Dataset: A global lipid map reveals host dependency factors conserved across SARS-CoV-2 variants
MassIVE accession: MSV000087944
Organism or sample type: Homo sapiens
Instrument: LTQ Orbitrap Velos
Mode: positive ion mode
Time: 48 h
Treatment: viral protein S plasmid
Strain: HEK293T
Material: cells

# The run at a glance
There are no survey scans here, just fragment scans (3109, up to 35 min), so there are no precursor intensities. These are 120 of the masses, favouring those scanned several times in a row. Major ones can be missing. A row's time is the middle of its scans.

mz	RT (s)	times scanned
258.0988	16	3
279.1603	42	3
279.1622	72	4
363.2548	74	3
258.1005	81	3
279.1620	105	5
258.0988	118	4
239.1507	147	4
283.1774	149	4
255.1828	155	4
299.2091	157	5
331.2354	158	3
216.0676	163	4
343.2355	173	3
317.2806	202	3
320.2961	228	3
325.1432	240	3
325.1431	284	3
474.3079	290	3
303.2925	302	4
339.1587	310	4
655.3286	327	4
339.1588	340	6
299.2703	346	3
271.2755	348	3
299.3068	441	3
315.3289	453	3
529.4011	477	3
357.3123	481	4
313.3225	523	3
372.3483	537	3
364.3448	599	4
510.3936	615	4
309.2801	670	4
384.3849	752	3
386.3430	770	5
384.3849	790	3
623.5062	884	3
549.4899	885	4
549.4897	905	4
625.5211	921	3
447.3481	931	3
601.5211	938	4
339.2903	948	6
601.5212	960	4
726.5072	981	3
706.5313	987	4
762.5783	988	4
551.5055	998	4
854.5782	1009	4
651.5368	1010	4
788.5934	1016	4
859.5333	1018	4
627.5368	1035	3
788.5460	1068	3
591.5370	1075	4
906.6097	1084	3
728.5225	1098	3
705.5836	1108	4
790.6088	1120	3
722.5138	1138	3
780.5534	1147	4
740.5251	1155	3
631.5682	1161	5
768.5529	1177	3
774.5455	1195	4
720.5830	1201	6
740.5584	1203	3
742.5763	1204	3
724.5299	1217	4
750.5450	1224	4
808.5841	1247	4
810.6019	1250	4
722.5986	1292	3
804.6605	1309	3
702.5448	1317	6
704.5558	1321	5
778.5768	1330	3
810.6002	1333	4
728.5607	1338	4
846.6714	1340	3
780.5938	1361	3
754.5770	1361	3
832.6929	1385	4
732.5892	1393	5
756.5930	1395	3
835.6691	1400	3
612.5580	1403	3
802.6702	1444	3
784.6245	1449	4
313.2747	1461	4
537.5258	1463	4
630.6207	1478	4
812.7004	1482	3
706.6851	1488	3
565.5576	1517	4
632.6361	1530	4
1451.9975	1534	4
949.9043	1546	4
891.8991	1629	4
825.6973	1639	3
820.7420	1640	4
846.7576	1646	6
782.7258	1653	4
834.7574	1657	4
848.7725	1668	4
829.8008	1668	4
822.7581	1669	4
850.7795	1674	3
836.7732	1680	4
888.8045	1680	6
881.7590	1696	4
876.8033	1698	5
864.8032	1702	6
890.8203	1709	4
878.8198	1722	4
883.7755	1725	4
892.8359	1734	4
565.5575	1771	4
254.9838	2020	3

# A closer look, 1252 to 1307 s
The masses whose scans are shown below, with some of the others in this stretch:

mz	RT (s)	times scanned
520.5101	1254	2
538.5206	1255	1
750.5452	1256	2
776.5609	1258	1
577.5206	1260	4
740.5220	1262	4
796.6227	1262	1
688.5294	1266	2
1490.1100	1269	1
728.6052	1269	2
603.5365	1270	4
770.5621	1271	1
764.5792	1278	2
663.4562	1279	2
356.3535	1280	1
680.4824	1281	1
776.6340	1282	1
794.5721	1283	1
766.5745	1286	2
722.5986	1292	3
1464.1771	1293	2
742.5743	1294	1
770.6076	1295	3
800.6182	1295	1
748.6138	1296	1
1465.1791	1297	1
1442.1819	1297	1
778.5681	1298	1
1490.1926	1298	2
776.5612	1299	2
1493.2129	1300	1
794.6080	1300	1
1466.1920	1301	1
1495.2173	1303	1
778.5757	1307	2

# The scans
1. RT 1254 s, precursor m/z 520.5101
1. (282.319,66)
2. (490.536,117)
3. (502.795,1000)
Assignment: Reads as inorganic or metal-containing ion. A better scan would help confirm this.

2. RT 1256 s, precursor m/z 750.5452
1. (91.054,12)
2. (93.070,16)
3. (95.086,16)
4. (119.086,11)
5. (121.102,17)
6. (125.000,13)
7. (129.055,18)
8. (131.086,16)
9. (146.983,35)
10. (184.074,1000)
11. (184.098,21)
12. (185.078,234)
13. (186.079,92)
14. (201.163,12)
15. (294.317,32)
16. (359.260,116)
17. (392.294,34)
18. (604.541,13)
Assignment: Best ion formula, uncertain: C43H77NO7P+. Class: Glycerophospholipids.
Peak assignments: 359.260 = C23H35O3+; 184.074 = C5H15NO4P+

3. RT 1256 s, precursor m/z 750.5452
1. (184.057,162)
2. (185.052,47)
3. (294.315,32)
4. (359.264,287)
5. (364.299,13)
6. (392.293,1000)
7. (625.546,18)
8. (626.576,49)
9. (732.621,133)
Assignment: Likely formula C43H76NO7P ([M+H]+, ion C43H77NO7P+). Class: Glycerophospholipids.
Peak assignments: 392.293 = C20H43NO4P+

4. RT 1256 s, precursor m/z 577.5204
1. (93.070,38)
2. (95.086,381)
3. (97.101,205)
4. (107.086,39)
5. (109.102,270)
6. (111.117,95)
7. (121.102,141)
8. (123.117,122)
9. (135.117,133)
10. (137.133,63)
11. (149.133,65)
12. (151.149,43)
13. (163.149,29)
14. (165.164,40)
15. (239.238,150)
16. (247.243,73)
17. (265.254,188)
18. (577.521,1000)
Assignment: Ion formula C37H69O4+; adduct and structure open. Class: Glycerolipids.
Peak assignments: 577.521 = C37H69O4+ (precursor); 265.254 = C18H33O+; 247.243 = C18H31+; 239.238 = C16H31O+; 165.164 = C12H21+; 163.149 = C12H19+; 151.149 = C11H19+; 149.133 = C11H17+; 137.133 = C10H17+; 135.117 = C10H15+; 123.117 = C9H15+; 121.102 = C9H13+; 111.117 = C8H15+; 109.102 = C8H13+; 107.086 = C8H11+; 97.101 = C7H13+; 95.086 = C7H11+; 93.070 = C7H9+

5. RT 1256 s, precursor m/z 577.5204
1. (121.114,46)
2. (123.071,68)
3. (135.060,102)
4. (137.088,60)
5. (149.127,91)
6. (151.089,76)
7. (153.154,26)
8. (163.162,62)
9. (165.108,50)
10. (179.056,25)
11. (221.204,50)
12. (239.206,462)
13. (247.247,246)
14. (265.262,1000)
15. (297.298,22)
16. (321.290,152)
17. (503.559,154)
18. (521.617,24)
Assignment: Ion formula C37H69O4+; adduct and structure open. A better scan would help confirm this. Some main peaks are unassigned, so the spectrum may be mixed.

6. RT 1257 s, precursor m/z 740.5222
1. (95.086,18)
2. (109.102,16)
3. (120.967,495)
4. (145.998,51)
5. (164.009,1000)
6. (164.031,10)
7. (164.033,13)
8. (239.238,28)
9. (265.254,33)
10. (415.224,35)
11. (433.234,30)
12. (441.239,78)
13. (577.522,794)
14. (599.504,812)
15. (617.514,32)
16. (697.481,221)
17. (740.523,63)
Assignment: Likely formula C39H76NO8P ([M+Na]+, ion C39H76NNaO8P+). Class: Glycerophospholipids.
Peak assignments: 740.523 = C39H76NNaO8P+ (precursor); 697.481 = C37H71NaO8P+ (loss of C2H5N); 599.504 = C37H68NaO4+; 577.522 = C37H69O4+; 441.239 = C21H39NaO6P+; 164.009 = C2H8NNaO4P+; 145.998 = C2H6NNaO3P+

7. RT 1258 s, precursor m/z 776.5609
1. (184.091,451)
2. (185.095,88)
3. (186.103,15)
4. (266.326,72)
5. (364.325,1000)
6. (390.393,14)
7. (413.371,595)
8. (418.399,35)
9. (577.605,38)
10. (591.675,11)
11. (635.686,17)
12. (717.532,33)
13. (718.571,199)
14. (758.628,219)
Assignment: Best ion formula, uncertain: C45H79NO7P+. A better scan would help confirm this. Some main peaks are unassigned, so the spectrum may be mixed.

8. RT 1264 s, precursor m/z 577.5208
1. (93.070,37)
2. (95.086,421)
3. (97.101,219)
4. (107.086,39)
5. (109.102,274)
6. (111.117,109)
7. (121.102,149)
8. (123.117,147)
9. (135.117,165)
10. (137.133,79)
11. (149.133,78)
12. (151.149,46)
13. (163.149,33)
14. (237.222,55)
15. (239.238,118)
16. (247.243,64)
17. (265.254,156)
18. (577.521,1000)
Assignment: Ion formula C37H69O4+; adduct and structure open. Class: Glycerolipids.
Peak assignments: 577.521 = C37H69O4+ (precursor); 265.254 = C18H33O+; 247.243 = C18H31+; 239.238 = C16H31O+; 237.222 = C16H29O+; 163.149 = C12H19+; 151.149 = C11H19+; 149.133 = C11H17+; 137.133 = C10H17+; 135.117 = C10H15+; 123.117 = C9H15+; 121.102 = C9H13+; 111.117 = C8H15+; 109.102 = C8H13+; 107.086 = C8H11+; 97.101 = C7H13+; 95.086 = C7H11+; 93.070 = C7H9+

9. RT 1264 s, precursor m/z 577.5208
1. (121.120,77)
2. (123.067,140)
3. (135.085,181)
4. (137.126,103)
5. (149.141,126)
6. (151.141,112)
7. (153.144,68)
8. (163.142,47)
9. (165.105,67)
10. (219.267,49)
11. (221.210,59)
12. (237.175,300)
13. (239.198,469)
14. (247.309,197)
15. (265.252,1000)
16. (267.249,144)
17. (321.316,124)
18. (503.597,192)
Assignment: Best ion formula, uncertain: C37H69O4+.

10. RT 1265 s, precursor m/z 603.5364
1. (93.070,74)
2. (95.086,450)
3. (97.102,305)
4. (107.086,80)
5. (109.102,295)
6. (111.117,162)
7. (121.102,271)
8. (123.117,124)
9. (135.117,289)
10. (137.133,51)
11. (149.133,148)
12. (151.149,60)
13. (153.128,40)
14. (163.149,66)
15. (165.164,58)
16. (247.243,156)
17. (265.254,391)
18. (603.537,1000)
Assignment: Ion formula C39H71O4+; adduct and structure open. Class: Glycerolipids.
Peak assignments: 603.537 = C39H71O4+ (precursor); 265.254 = C18H33O+; 247.243 = C18H31+; 165.164 = C12H21+; 163.149 = C12H19+; 153.128 = C10H17O+; 151.149 = C11H19+; 149.133 = C11H17+; 137.133 = C10H17+; 135.117 = C10H15+; 123.117 = C9H15+; 121.102 = C9H13+; 111.117 = C8H15+; 109.102 = C8H13+; 107.086 = C8H11+; 97.102 = C7H13+; 95.086 = C7H11+; 93.070 = C7H9+

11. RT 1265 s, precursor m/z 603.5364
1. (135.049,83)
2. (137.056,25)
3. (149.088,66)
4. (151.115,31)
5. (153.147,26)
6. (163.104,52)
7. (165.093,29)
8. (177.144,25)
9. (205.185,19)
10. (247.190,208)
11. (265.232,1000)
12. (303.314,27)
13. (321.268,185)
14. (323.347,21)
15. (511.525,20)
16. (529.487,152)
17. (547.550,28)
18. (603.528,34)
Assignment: Best ion formula, uncertain: C39H71O4+. A better scan would help confirm this. Some main peaks are unassigned, so the spectrum may be mixed.

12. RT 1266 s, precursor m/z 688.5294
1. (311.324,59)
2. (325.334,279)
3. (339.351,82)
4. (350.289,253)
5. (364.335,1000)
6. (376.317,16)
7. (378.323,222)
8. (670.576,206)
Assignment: Likely formula C38H74NO7P ([M+H]+, ion C38H75NO7P+). Class: Glycerophospholipids. A better scan would help confirm this.

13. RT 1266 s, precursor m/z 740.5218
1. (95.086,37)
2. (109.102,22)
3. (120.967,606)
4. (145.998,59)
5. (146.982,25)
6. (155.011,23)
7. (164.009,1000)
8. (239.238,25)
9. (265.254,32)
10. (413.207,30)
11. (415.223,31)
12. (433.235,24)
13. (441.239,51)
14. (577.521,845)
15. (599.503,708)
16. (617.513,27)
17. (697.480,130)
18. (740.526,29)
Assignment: Likely formula C39H76NO8P ([M+Na]+, ion C39H76NNaO8P+). Class: Glycerophospholipids.
Peak assignments: 740.526 = C39H76NNaO8P+ (precursor); 697.480 = C37H71NaO8P+ (loss of C2H5N); 599.503 = C37H68NaO4+; 577.521 = C37H69O4+; 441.239 = C21H39NaO6P+; 164.009 = C2H8NNaO4P+; 145.998 = C2H6NNaO3P+

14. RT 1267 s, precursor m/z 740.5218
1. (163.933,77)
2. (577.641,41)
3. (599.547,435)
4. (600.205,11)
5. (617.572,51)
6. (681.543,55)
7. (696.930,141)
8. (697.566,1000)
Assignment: Ion formula C39H76NNaO8P+; adduct and structure open. A better scan would help confirm this. Some main peaks are unassigned, so the spectrum may be mixed.

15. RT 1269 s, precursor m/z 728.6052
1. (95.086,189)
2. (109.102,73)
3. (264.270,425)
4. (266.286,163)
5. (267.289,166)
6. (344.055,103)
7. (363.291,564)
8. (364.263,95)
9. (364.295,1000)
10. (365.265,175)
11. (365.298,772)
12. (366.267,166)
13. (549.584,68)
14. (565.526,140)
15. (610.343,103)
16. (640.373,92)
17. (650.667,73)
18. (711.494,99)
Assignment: Lipid: HexCer 18:1;O2/18:0 (C42H81NO8, [M+H]+). Double-bond positions are not determined.
Peak assignments: 565.526 = C39H67NO+•; 363.291 = C23H39O3+; 266.286 = C18H36N+; 264.270 = C18H34N+; 109.102 = C8H13+; 95.086 = C7H11+

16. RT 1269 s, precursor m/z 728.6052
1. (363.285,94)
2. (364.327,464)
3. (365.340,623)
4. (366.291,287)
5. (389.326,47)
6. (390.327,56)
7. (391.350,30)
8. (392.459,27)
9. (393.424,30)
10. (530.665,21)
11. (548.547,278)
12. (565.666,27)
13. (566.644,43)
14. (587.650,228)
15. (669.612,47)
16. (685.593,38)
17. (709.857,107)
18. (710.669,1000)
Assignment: Best ion formula, uncertain: C42H82NO8+. A better scan would help confirm this. Some main peaks are unassigned, so the spectrum may be mixed.

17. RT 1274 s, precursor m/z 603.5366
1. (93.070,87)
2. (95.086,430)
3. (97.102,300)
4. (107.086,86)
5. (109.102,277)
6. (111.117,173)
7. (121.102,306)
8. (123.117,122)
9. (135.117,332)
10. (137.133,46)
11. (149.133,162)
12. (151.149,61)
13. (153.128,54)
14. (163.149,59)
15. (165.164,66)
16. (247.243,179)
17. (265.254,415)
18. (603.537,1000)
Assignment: Ion formula C39H71O4+; adduct and structure open. Class: Glycerolipids.
Peak assignments: 603.537 = C39H71O4+ (precursor); 265.254 = C18H33O+; 247.243 = C18H31+; 165.164 = C12H21+; 163.149 = C12H19+; 153.128 = C10H17O+; 151.149 = C11H19+; 149.133 = C11H17+; 137.133 = C10H17+; 135.117 = C10H15+; 123.117 = C9H15+; 121.102 = C9H13+; 111.117 = C8H15+; 109.102 = C8H13+; 107.086 = C8H11+; 97.102 = C7H13+; 95.086 = C7H11+; 93.070 = C7H9+

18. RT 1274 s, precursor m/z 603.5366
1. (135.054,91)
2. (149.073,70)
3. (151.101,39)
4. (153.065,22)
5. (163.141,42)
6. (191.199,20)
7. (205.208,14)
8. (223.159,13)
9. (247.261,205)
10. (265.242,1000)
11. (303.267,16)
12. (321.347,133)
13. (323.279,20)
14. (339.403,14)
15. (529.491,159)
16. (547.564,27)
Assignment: Best ion formula, uncertain: C39H71O4+. A better scan would help confirm this. Some main peaks are unassigned, so the spectrum may be mixed.

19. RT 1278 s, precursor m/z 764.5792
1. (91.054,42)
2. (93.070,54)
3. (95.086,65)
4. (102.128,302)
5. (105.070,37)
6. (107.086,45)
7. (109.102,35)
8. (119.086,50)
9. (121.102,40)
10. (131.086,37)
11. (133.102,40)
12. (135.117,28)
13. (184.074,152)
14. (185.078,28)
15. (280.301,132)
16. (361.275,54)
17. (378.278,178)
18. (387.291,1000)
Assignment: Low-mass fragments fit 119.086 C9H11+, 102.128 C6H16N+, 95.086 C7H11+, 93.070 C7H9+.

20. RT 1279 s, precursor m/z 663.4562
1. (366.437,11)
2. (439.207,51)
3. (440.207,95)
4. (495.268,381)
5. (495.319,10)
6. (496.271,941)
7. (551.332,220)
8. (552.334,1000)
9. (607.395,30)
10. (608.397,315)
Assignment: Likely Tris(2,4-di-tert-butylphenyl)phosphate, CC(C)(C)c1ccc(OP(=O)(Oc2ccc(C(C)(C)C)cc2C(C)(C)C)Oc2ccc(C(C)(C)C)cc2C(C)(C)C)c(C(C)(C)C)c1 (C42H63O4P, [M+H]+).

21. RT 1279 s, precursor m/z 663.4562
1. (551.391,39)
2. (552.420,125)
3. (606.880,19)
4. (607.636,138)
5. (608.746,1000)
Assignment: Ion formula C42H64O4P+; adduct and structure open. A better scan would help confirm this. Some main peaks are unassigned, so the spectrum may be mixed.

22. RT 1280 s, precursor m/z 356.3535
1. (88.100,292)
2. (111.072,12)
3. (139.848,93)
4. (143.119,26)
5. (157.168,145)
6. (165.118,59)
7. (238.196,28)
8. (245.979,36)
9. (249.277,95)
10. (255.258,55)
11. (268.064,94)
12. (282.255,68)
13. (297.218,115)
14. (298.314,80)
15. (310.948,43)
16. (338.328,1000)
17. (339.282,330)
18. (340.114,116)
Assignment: Ion formula C22H46NO2+; adduct and structure open. Some main peaks are unassigned, so the spectrum may be mixed.

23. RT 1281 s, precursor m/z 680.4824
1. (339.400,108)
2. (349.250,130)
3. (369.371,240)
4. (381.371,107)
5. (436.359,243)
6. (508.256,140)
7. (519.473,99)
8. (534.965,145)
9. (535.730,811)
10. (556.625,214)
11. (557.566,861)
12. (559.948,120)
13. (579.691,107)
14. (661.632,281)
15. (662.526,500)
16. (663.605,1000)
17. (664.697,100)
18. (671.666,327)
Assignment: Ion formula C42H67NO4P+; adduct and structure open. Another ion of the same compound would help confirm this. Some main peaks are unassigned, so the spectrum may be mixed.

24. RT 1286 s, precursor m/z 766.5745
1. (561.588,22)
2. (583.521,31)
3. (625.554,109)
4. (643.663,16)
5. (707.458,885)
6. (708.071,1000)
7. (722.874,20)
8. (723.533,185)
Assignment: Best ion formula, uncertain: C44H81NO7P+. A better scan would help confirm this. Some main peaks are unassigned, so the spectrum may be mixed.

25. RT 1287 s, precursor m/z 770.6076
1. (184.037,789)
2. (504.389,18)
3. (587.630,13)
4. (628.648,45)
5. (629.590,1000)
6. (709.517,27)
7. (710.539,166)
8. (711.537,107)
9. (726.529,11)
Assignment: Best ion formula, uncertain: C44H85NO7P+. Class: Glycerophospholipids.
Peak assignments: 711.537 = C41H76O7P+ (loss of C3H9N); 629.590 = C42H77O3+; 184.037 = C4H11NO5P+

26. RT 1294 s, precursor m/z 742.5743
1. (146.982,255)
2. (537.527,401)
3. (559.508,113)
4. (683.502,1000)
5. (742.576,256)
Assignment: Likely formula C40H82NO7P ([M+Na]+, ion C40H82NNaO7P+). Class: Glycerophospholipids.
Peak assignments: 742.576 = C40H82NNaO7P+ (precursor); 683.502 = C37H73NaO7P+ (loss of C3H9N); 559.508 = C35H68NaO3+; 537.527 = C35H69O3+; 146.982 = C2H5NaO4P+

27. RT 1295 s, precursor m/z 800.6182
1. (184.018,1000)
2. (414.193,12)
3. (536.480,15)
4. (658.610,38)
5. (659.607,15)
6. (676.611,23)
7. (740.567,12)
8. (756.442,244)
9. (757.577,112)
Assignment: Best ion formula, uncertain: C45H87NO8P+. Some main peaks are unassigned, so the spectrum may be mixed.

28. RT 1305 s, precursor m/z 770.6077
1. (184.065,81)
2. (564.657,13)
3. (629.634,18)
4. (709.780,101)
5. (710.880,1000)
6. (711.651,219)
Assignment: Best ion formula, uncertain: C44H85NO7P+. A better scan would help confirm this. Some main peaks are unassigned, so the spectrum may be mixed.

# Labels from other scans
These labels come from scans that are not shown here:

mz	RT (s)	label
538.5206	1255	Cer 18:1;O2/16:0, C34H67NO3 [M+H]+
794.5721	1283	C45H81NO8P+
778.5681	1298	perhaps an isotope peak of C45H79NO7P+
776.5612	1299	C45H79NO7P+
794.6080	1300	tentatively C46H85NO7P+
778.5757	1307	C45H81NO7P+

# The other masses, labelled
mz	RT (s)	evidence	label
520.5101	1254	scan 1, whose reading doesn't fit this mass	no label
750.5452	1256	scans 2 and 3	probably C43H76NO7P [M+H]+
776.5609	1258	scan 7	tentatively C45H79NO7P+ (the spectrum may be mixed)
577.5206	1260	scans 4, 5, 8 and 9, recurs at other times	C37H69O4+ (perhaps background, or a peak's tail)
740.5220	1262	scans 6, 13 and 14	probably C39H76NO8P [M+Na]+
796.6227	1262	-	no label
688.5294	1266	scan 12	probably C38H74NO7P [M+H]+
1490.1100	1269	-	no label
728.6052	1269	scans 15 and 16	HexCer 18:1;O2/18:0, C42H81NO8 [M+H]+
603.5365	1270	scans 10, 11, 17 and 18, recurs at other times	C39H71O4+ (perhaps background, or a peak's tail)
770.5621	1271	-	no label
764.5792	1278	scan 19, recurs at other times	no label (perhaps background, or a peak's tail)
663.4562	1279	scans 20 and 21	likely Tris(2,4-di-tert-butylphenyl)phosphate, C42H63O4P [M+H]+, usually a lab contaminant
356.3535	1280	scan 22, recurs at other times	probably C22H46NO2+ (the spectrum may be mixed) (perhaps background, or a peak's tail)
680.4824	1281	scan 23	probably C42H67NO4P+ (the spectrum may be mixed)
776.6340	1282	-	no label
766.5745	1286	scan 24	tentatively C44H81NO7P+ (the spectrum may be mixed)
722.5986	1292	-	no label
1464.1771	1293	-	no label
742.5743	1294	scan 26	probably C40H82NO7P [M+Na]+
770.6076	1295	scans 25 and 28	tentatively C44H85NO7P+
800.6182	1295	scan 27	tentatively C45H87NO8P+ (the spectrum may be mixed)
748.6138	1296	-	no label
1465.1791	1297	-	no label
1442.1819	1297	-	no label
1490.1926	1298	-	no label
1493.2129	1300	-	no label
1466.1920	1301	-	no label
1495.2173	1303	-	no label